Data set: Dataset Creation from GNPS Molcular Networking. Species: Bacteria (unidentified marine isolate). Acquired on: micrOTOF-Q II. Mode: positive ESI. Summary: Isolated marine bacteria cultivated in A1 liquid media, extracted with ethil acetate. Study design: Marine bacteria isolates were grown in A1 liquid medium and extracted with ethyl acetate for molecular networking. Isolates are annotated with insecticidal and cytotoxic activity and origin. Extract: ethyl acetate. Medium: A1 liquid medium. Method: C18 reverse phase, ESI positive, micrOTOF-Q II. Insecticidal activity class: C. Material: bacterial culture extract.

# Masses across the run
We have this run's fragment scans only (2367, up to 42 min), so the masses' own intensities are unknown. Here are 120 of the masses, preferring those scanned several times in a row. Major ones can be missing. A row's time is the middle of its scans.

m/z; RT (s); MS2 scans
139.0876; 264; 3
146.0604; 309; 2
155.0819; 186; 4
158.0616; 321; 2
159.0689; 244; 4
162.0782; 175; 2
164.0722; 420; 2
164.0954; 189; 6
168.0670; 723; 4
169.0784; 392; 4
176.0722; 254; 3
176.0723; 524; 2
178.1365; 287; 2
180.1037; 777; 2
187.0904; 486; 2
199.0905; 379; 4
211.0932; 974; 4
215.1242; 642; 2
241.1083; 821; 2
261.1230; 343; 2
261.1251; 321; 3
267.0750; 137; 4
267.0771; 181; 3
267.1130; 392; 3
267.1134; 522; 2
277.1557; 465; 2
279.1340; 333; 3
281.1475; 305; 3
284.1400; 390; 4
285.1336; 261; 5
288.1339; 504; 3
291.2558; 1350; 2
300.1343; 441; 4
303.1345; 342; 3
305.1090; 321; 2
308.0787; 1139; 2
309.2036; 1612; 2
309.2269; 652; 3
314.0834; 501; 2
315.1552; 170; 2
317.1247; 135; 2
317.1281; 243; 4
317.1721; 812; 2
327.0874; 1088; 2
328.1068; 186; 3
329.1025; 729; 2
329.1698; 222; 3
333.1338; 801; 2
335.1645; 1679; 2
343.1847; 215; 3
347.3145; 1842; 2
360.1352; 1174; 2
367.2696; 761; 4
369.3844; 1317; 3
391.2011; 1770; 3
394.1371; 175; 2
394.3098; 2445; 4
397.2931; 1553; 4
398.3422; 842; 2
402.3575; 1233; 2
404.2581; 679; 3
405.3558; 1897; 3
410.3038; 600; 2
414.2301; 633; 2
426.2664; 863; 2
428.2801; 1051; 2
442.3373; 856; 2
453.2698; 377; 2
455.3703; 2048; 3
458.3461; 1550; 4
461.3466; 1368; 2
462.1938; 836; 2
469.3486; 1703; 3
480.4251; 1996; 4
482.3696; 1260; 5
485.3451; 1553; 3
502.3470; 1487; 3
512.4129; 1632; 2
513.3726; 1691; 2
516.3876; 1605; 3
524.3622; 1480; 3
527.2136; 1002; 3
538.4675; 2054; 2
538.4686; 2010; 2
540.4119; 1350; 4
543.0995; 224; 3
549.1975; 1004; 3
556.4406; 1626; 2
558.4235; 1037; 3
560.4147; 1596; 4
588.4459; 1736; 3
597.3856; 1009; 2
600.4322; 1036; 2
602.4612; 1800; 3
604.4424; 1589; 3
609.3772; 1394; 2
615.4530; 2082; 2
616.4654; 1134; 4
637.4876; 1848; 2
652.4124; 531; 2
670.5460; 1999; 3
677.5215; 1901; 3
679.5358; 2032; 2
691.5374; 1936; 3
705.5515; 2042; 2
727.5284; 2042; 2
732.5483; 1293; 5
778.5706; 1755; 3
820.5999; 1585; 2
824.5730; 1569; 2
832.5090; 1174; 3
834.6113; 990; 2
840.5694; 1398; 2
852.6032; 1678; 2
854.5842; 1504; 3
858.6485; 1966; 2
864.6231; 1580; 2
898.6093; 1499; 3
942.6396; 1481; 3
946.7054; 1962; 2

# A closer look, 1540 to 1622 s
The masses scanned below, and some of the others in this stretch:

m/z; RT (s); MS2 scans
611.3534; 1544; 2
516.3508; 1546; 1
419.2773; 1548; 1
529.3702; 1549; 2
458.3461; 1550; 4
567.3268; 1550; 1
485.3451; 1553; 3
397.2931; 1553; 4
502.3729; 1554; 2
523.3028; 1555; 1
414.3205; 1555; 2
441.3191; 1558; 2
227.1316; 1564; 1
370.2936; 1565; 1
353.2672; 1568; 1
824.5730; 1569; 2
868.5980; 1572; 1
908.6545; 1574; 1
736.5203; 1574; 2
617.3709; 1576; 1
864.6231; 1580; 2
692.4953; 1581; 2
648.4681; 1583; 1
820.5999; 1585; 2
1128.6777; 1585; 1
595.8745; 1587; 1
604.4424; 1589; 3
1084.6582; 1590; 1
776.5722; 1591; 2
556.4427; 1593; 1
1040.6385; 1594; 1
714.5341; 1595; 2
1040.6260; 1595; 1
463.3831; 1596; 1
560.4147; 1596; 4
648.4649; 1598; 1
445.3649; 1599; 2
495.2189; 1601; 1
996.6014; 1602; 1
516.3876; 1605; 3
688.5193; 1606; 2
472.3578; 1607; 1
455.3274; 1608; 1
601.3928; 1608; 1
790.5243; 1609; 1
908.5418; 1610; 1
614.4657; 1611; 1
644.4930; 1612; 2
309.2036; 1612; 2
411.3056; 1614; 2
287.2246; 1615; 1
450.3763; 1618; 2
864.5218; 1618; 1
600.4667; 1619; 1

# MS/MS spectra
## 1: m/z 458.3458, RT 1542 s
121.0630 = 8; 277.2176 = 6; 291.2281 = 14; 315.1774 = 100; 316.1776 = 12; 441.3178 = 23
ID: Ion C25H48NO6+, likely [M+NH4]+ of C25H44O6; structure open. Confidence 0.92.
Possible structures for C25H44O6 [M+NH4]+ (probability): 26% CCCCCCC(C)(C)c1ccc(OCCOCCOCCOCCOCCO)cc1; 11% CCCCCCCCCc1ccc(OCCOCCOCCOCCOCCO)cc1; 4% CCCCCC(C)(CC)c1ccc(OCCOCCOCCOCCOCCO)cc1; 59% something else
Peaks: 441.3178 = C25H45O6+; 316.1776 = C15H26NO6+; 315.1774 = C16H27O6+; 121.0630 = C8H9O+

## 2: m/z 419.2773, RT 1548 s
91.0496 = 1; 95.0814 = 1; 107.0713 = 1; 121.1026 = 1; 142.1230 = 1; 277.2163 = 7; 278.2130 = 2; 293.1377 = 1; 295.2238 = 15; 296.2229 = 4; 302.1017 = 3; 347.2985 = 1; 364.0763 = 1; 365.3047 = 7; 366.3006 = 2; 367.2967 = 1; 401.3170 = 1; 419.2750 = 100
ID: Ion C23H40NaO5+, likely [M+Na]+ of C23H40O5; structure open. This ion alone may not settle the call. Confidence 0.92.
Peaks: 419.2750 = C23H40NaO5+ precursor; 293.1377 = C14H22NaO5+; 277.2163 = C18H29O2+; 107.0713 = C4H11O3+

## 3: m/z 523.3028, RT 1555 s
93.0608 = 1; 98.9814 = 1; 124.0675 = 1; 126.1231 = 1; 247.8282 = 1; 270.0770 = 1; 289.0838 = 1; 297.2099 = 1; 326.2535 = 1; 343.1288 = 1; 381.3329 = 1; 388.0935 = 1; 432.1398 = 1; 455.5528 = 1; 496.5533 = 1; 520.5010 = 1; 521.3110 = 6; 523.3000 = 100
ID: Ion formula C27H48KO7+; adduct and structure open. This ion alone may not settle the call.

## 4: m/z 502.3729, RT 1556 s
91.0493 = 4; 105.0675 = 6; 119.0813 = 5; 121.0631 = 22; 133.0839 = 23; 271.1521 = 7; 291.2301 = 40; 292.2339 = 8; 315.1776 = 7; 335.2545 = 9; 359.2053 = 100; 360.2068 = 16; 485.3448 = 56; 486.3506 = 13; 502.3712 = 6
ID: Ion C27H52NO7+, likely [M+NH4]+ of C27H48O7; structure open. Confidence 0.95.
Possible structures for C27H48O7 [M+NH4]+ (probability): 16% CCCCCCC(C)(C)c1ccc(OCCOCCOCCOCCOCCOCCO)cc1; 4% CCCCCCCCCc1ccc(OCCOCCOCCOCCOCCOCCO)cc1; 80% something else
Peaks: 502.3712 = C27H52NO7+ precursor; 485.3448 = C27H49O7+; 359.2053 = C18H31O7+; 315.1776 = C16H27O6+; 271.1521 = C14H23O5+; 121.0631 = C8H9O+; 105.0675 = C8H9+

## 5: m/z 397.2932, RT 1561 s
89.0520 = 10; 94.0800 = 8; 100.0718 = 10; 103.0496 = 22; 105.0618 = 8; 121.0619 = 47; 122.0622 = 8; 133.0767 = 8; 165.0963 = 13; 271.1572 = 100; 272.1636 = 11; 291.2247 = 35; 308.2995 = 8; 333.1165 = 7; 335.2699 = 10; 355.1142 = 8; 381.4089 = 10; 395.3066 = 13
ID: Ion formula probably C23H41O5+. This ion alone may not settle the call. Much of the strong signal is not assigned to this ion.

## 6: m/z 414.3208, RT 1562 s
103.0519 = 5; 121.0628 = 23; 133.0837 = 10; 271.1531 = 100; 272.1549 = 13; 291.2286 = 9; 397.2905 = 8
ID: Tentatively CCCCCCC(C)(C)c1ccc(OCCOCCOCCOCCO)cc1 or a related isomer (C23H40O5, [M+NH4]+). Confidence 0.51.
Possible structures for C23H40O5 [M+NH4]+ (probability): 41% CCCCCCC(C)(C)c1ccc(OCCOCCOCCOCCO)cc1; 59% something else
Peaks: 397.2905 = C23H41O5+; 271.1531 = C14H23O5+; 121.0628 = C8H9O+; 103.0519 = C8H7+

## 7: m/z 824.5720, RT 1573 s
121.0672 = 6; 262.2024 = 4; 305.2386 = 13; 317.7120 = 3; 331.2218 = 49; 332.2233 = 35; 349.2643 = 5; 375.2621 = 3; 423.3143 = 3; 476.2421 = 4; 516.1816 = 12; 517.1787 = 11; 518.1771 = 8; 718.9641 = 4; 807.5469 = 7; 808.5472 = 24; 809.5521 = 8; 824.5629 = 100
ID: Losses from the precursor: NH3 to 807.5469. No confident formula. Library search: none.

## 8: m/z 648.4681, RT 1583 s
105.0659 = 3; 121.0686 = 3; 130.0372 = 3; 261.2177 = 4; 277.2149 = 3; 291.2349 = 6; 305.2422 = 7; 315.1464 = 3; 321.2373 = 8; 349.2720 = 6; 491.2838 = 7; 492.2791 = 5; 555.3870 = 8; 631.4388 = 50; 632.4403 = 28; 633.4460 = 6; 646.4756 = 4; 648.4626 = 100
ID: Ion formula probably C34H66NO10+. This scan alone may not settle the call. Confidence 0.86.
Peaks: 648.4626 = C34H66NO10+ precursor; 632.4403 = C33H62NO10+; 631.4388 = C34H63O10+; 555.3870 = C31H55O8+; 492.2791 = C23H42NO10+; 491.2838 = C24H43O10+; 349.2720 = C22H37O3+; 321.2373 = C20H33O3+; 277.2149 = C18H29O2+; 261.2177 = C18H29O+

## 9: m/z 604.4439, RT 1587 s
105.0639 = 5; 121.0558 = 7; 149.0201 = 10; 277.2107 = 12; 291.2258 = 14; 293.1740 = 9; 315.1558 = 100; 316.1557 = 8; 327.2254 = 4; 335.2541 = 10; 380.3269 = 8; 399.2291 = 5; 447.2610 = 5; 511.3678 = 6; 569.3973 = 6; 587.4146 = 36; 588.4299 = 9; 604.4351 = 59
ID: Losses from the precursor: NH3 to 587.4146. Small ions: 105.0639 C3H9N2O2+. No confident formula. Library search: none.

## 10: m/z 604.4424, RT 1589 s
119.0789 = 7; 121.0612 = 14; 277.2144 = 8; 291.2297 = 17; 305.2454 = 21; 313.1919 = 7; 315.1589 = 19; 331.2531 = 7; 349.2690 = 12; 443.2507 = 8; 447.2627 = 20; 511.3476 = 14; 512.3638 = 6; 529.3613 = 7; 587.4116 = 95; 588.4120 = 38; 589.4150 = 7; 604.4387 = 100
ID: Ion formula probably C32H62NO9+. Confidence 0.61.
Peaks: 604.4387 = C32H62NO9+ precursor; 587.4116 = C32H59O9+; 315.1589 = C19H23O4+; 313.1919 = C24H25+; 305.2454 = C20H33O2+; 291.2297 = C19H31O2+; 277.2144 = C18H29O2+

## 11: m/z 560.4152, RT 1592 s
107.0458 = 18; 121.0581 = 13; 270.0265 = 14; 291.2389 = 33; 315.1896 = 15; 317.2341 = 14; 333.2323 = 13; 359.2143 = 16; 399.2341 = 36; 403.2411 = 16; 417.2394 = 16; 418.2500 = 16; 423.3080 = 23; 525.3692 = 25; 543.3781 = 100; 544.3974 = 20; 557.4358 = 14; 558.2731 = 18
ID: Ion formula C30H58NO8+; adduct and structure open. This scan alone may not settle the call.

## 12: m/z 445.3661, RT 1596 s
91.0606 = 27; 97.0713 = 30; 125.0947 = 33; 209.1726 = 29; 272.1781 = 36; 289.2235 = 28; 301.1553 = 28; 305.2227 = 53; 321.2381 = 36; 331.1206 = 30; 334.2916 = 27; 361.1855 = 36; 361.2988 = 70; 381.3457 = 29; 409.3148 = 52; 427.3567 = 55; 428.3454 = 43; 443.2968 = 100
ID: Losses from the precursor: H2O to 427.3567, CH2O2 + H2O to 381.3457. No confident formula. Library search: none.

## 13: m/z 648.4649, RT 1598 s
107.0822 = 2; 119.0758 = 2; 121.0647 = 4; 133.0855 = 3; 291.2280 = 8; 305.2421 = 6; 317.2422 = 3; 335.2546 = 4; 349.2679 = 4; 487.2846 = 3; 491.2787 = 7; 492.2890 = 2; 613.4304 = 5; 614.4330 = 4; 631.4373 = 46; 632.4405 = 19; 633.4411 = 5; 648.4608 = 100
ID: Ion formula C34H66NO10+; adduct and structure open. Confidence 0.93.
Peaks: 648.4608 = C34H66NO10+ precursor; 631.4373 = C34H63O10+; 613.4304 = C34H61O9+; 491.2787 = C24H43O10+; 335.2546 = C21H35O3+; 291.2280 = C19H31O2+; 121.0647 = C8H9O+

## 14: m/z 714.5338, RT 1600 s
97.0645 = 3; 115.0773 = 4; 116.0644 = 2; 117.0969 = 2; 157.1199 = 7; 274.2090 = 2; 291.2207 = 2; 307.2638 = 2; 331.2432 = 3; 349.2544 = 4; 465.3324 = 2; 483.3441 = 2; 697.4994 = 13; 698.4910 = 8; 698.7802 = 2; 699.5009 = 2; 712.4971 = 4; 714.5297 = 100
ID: Losses from the precursor: NH3 to 697.4994. No confident formula. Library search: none.

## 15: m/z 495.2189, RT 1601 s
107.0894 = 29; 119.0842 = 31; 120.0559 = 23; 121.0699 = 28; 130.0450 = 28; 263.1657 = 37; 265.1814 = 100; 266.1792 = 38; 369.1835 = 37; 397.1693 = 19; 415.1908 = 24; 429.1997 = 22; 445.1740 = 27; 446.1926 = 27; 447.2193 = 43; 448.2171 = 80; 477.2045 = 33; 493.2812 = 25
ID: Losses from the precursor: H2O to 477.2045. No confident formula. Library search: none.

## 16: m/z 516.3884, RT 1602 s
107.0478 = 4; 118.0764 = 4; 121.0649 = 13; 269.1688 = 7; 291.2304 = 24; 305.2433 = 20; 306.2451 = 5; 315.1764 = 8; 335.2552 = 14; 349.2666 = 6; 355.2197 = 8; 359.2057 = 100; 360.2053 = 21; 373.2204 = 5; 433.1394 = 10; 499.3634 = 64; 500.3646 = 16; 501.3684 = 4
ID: Ion C28H54NO7+, likely [M+NH4]+ of C28H50O7; structure open. Confidence 0.79.
Possible structures for C28H50O7 [M+NH4]+ (probability): 18% CCCCCCCCCCc1ccc(OCCOCCOCCOCCOCCOCCO)cc1; 82% something else
Peaks: 499.3634 = C28H51O7+; 373.2204 = C19H33O7+; 359.2057 = C18H31O7+; 315.1764 = C16H27O6+; 121.0649 = C8H9O+; 107.0478 = C7H7O+

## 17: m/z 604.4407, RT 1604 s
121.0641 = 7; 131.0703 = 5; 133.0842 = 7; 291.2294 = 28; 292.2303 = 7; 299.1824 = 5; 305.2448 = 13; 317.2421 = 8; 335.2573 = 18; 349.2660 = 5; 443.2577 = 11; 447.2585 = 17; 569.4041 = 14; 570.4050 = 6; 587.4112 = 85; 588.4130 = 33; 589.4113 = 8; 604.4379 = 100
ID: Ion formula C32H62NO9+; adduct and structure open. Confidence 0.93.
Peaks: 604.4379 = C32H62NO9+ precursor; 587.4112 = C32H59O9+; 569.4041 = C32H57O8+; 447.2585 = C22H39O9+; 305.2448 = C20H33O2+; 299.1824 = C16H27O5+; 291.2294 = C19H31O2+; 131.0703 = C6H11O3+; 121.0641 = C8H9O+

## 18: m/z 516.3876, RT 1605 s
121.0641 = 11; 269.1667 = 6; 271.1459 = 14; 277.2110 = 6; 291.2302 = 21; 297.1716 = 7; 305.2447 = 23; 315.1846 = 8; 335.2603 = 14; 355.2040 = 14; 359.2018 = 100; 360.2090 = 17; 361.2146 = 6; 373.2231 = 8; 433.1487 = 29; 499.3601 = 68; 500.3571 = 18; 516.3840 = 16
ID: Ion C28H54NO7+, likely [M+NH4]+ of C28H50O7; structure open. Confidence 0.80.
Possible structures for C28H50O7 [M+NH4]+ (probability): 18% CCCCCCCCCCc1ccc(OCCOCCOCCOCCOCCOCCO)cc1; 82% something else
Peaks: 516.3840 = C28H54NO7+ precursor; 500.3571 = C27H50NO7+; 499.3601 = C28H51O7+; 373.2231 = C19H33O7+; 359.2018 = C18H31O7+; 121.0641 = C8H9O+

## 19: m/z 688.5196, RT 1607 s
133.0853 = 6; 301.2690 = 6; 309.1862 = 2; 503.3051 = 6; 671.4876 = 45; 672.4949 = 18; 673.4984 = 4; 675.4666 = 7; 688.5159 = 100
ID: Ion C34H74NO12+, likely [M+NH4]+ of C34H70O12; structure open. Confidence 0.79.
Possible structures for C34H70O12 [M+NH4]+ (probability): 49% CCCCCCCCCCCCOCCOCCOCCOCCOCCOCCOCCOCCOCCOCCOCCO; 51% something else
Peaks: 688.5159 = C34H74NO12+ precursor; 671.4876 = C34H71O12+; 503.3051 = C22H47O12+; 301.2690 = C18H37O3+; 133.0853 = C6H13O3+

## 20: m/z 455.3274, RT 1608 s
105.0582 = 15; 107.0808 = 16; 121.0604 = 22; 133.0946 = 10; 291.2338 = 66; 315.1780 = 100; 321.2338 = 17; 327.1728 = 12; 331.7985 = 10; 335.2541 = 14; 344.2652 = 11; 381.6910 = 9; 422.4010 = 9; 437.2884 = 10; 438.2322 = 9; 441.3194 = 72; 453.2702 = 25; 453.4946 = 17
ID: Ranked ion formulas (unconfirmed): C28H43N2O3+, score 0.14. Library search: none.

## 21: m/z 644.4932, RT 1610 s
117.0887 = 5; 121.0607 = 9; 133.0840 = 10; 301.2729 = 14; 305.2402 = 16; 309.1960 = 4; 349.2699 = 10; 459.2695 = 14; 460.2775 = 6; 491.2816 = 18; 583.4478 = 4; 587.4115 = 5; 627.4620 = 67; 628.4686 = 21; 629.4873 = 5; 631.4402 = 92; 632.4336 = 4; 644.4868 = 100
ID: Ion formula probably C32H70NO11+. This scan alone may not settle the call.

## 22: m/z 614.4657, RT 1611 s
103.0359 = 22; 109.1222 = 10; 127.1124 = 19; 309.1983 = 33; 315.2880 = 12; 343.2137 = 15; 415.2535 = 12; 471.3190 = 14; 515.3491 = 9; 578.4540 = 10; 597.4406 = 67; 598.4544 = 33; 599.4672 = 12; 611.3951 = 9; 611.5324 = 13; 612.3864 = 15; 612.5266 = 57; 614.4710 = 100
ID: Losses from the precursor: NH3 to 597.4406. No confident formula. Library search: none.

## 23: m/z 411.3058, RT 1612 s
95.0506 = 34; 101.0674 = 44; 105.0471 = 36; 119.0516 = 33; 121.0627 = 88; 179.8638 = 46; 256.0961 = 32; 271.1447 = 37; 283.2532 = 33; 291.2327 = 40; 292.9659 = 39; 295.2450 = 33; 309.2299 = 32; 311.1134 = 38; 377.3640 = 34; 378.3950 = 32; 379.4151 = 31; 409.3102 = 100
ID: Small ions: 95.0506 C6H7O+. No confident formula. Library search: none.

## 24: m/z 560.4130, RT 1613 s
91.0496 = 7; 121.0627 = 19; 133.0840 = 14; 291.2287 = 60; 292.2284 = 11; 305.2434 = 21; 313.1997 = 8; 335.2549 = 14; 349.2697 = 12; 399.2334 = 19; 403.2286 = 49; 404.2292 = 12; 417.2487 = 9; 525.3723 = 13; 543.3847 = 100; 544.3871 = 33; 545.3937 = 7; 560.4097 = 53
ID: Ion C30H58NO8+, likely [M+NH4]+ of C30H54O8; structure open. Confidence 0.93.
Peaks: 560.4097 = C30H58NO8+ precursor; 543.3847 = C30H55O8+; 525.3723 = C30H53O7+; 417.2487 = C21H37O8+; 403.2286 = C20H35O8+; 313.1997 = C17H29O5+; 305.2434 = C20H33O2+; 292.2284 = C18H30NO2+; 291.2287 = C19H31O2+; 121.0627 = C8H9O+

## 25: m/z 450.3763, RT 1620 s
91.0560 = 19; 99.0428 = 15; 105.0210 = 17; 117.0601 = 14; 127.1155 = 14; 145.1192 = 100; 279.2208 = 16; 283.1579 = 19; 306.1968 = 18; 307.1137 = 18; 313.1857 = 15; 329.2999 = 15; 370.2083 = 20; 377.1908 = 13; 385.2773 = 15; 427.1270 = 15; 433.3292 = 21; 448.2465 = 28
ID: Ion formula probably C24H52NO6+. This scan alone may not settle the call. Much of the strong signal is not assigned to this ion.

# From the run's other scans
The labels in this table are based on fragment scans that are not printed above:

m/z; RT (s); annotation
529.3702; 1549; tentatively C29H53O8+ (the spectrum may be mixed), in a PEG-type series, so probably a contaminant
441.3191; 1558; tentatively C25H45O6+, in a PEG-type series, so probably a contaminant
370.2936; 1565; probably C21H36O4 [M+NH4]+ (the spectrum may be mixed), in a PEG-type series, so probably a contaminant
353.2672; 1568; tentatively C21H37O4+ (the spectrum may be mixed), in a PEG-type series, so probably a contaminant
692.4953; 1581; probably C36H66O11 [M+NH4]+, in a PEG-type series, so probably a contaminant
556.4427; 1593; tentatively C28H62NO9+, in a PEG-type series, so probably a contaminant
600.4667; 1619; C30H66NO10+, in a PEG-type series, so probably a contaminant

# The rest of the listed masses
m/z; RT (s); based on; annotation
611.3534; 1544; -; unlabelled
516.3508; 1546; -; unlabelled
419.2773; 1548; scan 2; probably C23H40O5 [M+Na]+
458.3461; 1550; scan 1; probably C25H44O6 [M+NH4]+, in a PEG-type series, so probably a contaminant
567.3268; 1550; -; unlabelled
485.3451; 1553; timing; probably [M+H]+ of the molecule that gives 502.3729 (C27H48O7), in a PEG-type series, so probably a contaminant
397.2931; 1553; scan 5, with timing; probably [M+H]+ of the molecule that gives 414.3205 (tentatively CCCCCCC(C)(C)c1ccc(OCCOCCOCCOCCO)cc1 or an isomer), usually a lab contaminant
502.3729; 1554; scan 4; probably C27H48O7 [M+NH4]+, in a PEG-type series, so probably a contaminant
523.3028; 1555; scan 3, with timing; probably [M+K]+ of the molecule that gives 502.3729 (C27H48O7), in a PEG-type series, so probably a contaminant
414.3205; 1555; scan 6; tentatively CCCCCCC(C)(C)c1ccc(OCCOCCOCCOCCO)cc1 or an isomer, C23H40O5 [M+NH4]+, usually a lab contaminant
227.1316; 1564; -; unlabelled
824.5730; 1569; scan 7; unlabelled
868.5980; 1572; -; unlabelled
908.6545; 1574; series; likely a PEG-type polymer or detergent, one of a series with steps of C2H4O
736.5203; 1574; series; likely a PEG-type polymer or detergent, one of a series with steps of C2H4O
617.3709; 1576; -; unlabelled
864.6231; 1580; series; likely a PEG-type polymer or detergent, one of a series with steps of C2H4O
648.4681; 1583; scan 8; tentatively C34H66NO10+, in a PEG-type series, so probably a contaminant
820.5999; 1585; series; likely a PEG-type polymer or detergent, one of a series with steps of C2H4O
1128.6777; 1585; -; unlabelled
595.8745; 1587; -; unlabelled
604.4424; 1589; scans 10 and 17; tentatively C32H62NO9+, in a PEG-type series, so probably a contaminant
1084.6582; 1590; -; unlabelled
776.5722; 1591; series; likely a PEG-type polymer or detergent, one of a series with steps of C2H4O
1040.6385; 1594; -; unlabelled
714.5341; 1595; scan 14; unlabelled
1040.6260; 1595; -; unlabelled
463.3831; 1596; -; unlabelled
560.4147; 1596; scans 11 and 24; probably C30H54O8 [M+NH4]+, in a PEG-type series, so probably a contaminant
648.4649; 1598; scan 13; C34H66NO10+, in a PEG-type series, so probably a contaminant
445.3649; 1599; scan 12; unlabelled
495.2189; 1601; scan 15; unlabelled
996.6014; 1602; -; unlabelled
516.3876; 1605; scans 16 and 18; probably C28H50O7 [M+NH4]+, in a PEG-type series, so probably a contaminant
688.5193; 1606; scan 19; probably C34H70O12 [M+NH4]+, in a PEG-type series, so probably a contaminant
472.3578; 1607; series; likely a PEG-type polymer or detergent, one of a series with steps of C2H4O
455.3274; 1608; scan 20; unlabelled
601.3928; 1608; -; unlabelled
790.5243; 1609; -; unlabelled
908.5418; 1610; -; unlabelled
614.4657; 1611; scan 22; unlabelled
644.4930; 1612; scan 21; tentatively C32H70NO11+, in a PEG-type series, so probably a contaminant
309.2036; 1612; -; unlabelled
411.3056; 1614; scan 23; unlabelled
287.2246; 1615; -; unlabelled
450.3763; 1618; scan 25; tentatively C24H52NO6+ (the spectrum may be mixed)
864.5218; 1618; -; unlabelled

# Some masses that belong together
- At 1554 s, 3 masses probably come from one molecule, C27H48O7, in a PEG-type series, so probably a contaminant: 502.3729 [M+NH4]+, 485.3451 [M+H]+ and 523.3028 [M+K]+.
- At 1555 s, 2 masses probably come from one molecule, tentatively CCCCCCC(C)(C)c1ccc(OCCOCCOCCOCCO)cc1 or an isomer (C23H40O5), usually a lab contaminant: 414.3205 [M+NH4]+ and 397.2931 [M+H]+.